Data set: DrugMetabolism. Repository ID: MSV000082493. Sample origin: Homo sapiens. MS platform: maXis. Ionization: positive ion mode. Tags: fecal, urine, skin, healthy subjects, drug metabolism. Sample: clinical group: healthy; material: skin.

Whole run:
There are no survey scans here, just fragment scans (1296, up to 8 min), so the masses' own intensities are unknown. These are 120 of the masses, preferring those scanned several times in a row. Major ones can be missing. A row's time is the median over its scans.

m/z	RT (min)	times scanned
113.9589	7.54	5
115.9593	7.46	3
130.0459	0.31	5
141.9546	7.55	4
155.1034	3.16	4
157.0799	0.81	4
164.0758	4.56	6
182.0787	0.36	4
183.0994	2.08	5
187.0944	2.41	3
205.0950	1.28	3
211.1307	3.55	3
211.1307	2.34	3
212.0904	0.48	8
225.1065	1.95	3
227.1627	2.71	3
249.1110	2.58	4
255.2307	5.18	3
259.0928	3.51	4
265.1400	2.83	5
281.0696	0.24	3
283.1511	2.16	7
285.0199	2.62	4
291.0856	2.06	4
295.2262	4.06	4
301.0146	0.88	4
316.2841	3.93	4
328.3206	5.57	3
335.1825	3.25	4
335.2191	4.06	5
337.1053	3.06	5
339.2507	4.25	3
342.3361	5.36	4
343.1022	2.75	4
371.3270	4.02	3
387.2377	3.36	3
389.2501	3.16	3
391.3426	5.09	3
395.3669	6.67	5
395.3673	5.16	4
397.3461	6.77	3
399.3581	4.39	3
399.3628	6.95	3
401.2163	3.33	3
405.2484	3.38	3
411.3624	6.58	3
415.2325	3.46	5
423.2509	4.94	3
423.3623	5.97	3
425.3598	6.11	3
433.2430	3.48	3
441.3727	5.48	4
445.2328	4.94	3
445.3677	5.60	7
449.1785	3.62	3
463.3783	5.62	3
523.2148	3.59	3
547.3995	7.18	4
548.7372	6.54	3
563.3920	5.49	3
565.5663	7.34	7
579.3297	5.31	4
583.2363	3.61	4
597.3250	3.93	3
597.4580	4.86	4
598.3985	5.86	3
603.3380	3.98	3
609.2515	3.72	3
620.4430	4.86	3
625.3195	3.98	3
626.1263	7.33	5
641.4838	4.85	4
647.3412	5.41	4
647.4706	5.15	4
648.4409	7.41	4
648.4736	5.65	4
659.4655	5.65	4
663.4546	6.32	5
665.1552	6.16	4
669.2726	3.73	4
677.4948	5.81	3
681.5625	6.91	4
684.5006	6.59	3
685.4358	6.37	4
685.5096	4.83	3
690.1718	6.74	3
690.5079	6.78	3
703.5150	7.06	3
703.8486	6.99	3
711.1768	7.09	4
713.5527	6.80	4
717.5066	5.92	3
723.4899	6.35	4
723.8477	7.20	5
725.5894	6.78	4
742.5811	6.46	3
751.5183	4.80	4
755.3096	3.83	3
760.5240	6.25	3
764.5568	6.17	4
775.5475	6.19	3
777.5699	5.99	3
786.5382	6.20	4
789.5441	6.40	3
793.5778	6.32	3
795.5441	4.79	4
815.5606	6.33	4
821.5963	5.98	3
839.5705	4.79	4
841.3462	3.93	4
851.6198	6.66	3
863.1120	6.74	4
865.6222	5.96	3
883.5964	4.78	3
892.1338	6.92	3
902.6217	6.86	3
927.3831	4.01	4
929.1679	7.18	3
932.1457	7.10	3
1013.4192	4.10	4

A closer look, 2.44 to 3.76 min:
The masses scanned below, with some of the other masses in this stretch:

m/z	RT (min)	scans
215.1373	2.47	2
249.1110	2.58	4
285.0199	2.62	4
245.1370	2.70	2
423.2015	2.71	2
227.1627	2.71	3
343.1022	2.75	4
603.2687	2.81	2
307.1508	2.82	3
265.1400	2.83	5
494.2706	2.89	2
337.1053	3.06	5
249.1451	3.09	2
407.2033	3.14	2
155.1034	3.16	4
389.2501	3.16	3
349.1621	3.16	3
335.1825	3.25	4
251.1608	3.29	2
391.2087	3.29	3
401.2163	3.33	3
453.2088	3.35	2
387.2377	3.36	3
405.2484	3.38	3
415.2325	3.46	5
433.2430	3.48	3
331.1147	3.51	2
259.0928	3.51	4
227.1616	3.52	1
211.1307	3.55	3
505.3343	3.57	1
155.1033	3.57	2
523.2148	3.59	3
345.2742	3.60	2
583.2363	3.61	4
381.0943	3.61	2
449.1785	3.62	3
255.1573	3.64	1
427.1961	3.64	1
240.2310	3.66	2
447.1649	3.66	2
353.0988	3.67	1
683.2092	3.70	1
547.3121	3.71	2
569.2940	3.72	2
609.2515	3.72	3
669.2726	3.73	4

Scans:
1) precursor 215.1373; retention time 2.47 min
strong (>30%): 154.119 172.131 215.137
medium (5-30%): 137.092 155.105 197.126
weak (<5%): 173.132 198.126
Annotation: Ion C10H19N2O3+, likely [M+H]+ of C10H18N2O3; structure open. (p = 0.99).
Peak formulas, by exact mass:
  215.137 = C10H19N2O3+ precursor
  197.126 = C10H17N2O2+ (loss of H2O)
  172.131 = C9H18NO2+ (loss of HNCO)
  155.105 = C9H15O2+ (loss of CH4N2O)
  137.092 = C4H13N2O3+ (loss of C6H6)
Ranked candidates for C10H18N2O3 [M+H]+:
  Dethiobiotin, CC1NC(=O)NC1CCCCCC(=O)O, p=0.39
  2-[1-[(carbamoylamino)methyl]cyclohexyl]acetic acid, NC(=O)NCC1(CC(=O)O)CCCCC1, p=0.16
  none of these, p=0.45

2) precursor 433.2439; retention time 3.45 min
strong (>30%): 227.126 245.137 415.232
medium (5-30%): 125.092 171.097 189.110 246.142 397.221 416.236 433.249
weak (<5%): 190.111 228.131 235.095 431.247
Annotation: Best ion formula, uncertain: C21H37O9+.
Peak formulas, by exact mass:
  415.232 = C21H35O8+ (loss of H2O)
  397.221 = C21H33O7+ (loss of 2 H2O)
  245.137 = C12H21O5+
  227.126 = C12H19O4+
  189.110 = C9H17O4+

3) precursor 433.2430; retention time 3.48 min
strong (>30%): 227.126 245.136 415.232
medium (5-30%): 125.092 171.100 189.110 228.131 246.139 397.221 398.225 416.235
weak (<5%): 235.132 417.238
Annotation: Best ion formula, uncertain: C21H37O9+.
Peak formulas, by exact mass:
  415.232 = C21H35O8+ (loss of H2O)
  397.221 = C21H33O7+ (loss of 2 H2O)
  245.136 = C12H21O5+
  227.126 = C12H19O4+
  189.110 = C9H17O4+
  171.100 = C9H15O3+

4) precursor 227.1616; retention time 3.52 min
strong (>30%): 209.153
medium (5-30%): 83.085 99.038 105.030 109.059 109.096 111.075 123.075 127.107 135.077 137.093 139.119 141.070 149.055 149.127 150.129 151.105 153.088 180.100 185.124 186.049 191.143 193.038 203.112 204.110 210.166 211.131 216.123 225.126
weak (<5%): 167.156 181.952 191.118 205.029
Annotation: The ion is C13H23O3+. A better scan would help confirm this. (p = 0.93).
Peak formulas, by exact mass:
  211.131 = C12H19O3+ (loss of CH4)
  209.153 = C13H21O2+ (loss of H2O)
  191.143 = C13H19O+ (loss of 2 H2O)
  83.085 = C6H11+

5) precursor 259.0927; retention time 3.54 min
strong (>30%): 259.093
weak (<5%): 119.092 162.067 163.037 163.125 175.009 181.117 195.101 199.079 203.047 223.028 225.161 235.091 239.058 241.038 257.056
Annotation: Best ion formula, uncertain: C13H16NaO4+. A better scan would help confirm this.

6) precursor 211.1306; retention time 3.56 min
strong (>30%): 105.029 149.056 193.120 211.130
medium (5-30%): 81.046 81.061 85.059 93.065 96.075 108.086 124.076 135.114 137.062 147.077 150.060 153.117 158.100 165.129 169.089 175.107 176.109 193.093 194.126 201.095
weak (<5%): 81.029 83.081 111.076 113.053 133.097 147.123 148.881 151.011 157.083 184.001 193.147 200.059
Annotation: The ion is C12H19O3+. A better scan would help confirm this. Some main peaks are unassigned, so the spectrum may be mixed.

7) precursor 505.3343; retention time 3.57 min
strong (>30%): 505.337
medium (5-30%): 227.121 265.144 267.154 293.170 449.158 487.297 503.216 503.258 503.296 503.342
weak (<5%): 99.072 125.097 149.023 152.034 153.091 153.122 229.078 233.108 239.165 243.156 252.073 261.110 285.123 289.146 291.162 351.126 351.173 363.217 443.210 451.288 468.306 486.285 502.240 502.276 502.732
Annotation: Best ion formula, uncertain: C24H50NaO9+. This ion alone may not settle the call.

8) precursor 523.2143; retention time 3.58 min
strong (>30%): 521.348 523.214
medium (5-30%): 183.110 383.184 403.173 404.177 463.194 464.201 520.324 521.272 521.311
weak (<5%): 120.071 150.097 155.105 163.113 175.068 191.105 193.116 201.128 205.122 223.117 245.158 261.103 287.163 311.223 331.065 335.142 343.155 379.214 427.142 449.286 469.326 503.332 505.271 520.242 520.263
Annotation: Best ion formula, uncertain: C24H36NaO11+. A better scan would help confirm this.

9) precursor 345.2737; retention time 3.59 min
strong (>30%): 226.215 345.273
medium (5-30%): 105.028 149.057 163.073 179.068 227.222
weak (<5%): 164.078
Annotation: [M+H]+ of C18H36N2O4; probably CCCCCCCCCCCC(=O)NCCN(CCO)CC(=O)O or a near isomer. (p = 0.74).
Peak formulas, by exact mass:
  345.273 = C18H37N2O4+ precursor
  226.215 = C14H28NO+
  179.068 = C10H11O3+
  105.028 = C2H5N2O3+

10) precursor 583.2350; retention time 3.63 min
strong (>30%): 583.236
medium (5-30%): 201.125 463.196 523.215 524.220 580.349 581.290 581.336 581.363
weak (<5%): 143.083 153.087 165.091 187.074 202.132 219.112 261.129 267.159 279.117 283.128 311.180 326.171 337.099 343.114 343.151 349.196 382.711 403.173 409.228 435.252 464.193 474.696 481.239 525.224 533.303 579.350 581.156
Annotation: Best ion formula, uncertain: C26H40NaO13+. A better scan would help confirm this. (p = 0.76).
Peak formulas, by exact mass:
  583.236 = C26H40NaO13+ precursor
  403.173 = C20H28NaO7+
  349.196 = C18H30NaO5+
  343.151 = C18H24NaO5+
  343.114 = C17H20NaO6+
  337.099 = C9H21O13+
  283.128 = C16H20NaO3+
  267.159 = C15H23O4+
  165.091 = C10H13O2+
  153.087 = C7H14NaO2+

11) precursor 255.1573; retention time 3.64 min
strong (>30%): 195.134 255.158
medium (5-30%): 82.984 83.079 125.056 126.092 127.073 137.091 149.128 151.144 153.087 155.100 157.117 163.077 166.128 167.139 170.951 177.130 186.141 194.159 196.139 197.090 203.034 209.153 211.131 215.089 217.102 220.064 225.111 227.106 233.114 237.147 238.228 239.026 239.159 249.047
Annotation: Best ion formula, uncertain: C12H24NaO4+. (p = 0.61).
Peak formulas, by exact mass:
  255.158 = C12H24NaO4+ precursor
  237.147 = C12H22NaO3+ (loss of H2O)
  195.134 = C10H20NaO2+ (loss of C2H4O2)
  167.139 = C9H20NaO+ (loss of C3H4O3)
  153.087 = C7H14NaO2+
  127.073 = C5H12NaO2+
  125.056 = C5H10NaO2+

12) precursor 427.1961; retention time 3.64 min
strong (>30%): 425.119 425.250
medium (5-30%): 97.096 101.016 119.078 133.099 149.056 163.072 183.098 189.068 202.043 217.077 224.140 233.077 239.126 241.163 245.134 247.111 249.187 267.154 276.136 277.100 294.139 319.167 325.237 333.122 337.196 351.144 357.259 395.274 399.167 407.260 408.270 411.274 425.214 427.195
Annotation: Best ion formula, uncertain: C25H28N2NaO3+. This ion alone may not settle the call. Some main peaks are unassigned, so the spectrum may be mixed.

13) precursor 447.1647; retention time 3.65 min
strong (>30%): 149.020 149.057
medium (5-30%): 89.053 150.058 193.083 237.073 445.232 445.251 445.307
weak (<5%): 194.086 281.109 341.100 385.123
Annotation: Best ion formula, uncertain: C23H27O9+. A better scan would help confirm this. Some main peaks are unassigned, so the spectrum may be mixed.

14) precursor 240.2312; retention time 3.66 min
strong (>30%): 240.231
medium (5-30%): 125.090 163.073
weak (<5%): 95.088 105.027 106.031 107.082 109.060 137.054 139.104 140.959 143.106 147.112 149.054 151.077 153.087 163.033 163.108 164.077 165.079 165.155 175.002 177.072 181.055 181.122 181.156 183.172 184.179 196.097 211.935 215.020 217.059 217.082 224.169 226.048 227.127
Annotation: Best ion formula, uncertain: C15H30NO+. May be an in-source fragment.

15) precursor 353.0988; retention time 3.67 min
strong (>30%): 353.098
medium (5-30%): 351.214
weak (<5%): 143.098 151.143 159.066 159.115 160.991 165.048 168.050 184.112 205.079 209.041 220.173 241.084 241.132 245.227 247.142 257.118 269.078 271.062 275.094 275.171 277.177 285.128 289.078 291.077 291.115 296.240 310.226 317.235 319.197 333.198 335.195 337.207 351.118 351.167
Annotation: The ion is C18H18NaO6+. This ion alone may not settle the call.

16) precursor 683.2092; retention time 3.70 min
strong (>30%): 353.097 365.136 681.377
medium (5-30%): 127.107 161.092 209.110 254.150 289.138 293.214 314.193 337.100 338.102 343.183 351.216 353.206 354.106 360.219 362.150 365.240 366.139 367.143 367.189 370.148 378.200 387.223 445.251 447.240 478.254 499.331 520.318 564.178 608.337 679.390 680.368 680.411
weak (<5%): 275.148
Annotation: Best ion formula, uncertain: C36H36NaO12+. (p = 0.57).
Peak formulas, by exact mass:
  289.138 = C15H22NaO4+
  161.092 = C9H14NaO+

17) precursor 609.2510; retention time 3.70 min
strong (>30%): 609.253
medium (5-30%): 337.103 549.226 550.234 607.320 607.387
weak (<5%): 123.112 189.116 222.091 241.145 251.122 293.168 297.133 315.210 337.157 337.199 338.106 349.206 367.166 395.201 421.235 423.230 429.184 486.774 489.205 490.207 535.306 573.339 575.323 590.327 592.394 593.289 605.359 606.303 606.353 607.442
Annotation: Best ion formula, uncertain: C28H42NaO13+.

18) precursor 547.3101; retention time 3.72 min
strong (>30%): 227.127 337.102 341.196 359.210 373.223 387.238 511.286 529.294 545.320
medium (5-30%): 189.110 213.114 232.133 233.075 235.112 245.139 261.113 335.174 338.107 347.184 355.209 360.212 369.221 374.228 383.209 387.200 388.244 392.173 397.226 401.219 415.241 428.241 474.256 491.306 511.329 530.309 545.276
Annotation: Precursor loses H2O to 529.294, HCl to 511.329, 2 H2O to 511.286.

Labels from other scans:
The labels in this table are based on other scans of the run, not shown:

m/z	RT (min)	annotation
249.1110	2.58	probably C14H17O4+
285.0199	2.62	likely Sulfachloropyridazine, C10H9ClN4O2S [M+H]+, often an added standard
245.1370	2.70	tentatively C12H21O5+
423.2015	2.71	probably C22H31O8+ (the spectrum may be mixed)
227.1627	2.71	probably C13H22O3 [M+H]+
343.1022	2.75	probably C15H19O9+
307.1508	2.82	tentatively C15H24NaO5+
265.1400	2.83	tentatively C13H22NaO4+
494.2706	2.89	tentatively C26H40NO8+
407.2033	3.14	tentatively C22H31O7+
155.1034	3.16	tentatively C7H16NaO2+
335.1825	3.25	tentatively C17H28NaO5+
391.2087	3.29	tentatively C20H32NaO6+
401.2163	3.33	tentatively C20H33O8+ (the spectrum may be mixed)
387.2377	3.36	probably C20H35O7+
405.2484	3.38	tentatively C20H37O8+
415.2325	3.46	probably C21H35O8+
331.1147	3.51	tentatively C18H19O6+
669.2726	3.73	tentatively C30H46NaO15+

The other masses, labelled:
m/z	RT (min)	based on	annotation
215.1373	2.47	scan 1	probably C10H18N2O3 [M+H]+
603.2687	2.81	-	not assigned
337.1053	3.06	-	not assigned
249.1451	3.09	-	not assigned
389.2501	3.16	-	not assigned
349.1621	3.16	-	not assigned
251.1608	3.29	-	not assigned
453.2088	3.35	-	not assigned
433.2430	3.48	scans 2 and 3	tentatively C21H37O9+
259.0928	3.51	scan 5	tentatively C13H16NaO4+
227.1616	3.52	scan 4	probably C13H23O3+
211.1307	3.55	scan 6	probably C12H19O3+ (the spectrum may be mixed)
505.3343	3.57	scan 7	tentatively C24H50NaO9+
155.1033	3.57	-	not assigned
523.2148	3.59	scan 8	tentatively C24H36NaO11+
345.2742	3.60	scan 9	likely CCCCCCCCCCCC(=O)NCCN(CCO)CC(=O)O or an isomer, C18H36N2O4 [M+H]+, usually a lab contaminant
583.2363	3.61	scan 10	tentatively C26H40NaO13+
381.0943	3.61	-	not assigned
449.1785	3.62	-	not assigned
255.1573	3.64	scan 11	tentatively C12H24NaO4+
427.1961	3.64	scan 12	tentatively C25H28N2NaO3+ (the spectrum may be mixed)
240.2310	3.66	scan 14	tentatively C15H30NO+
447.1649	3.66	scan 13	tentatively C23H27O9+ (the spectrum may be mixed)
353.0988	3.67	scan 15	probably C18H18NaO6+
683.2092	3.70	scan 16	tentatively C36H36NaO12+
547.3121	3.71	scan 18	not assigned
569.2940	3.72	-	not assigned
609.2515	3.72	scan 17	tentatively C28H42NaO13+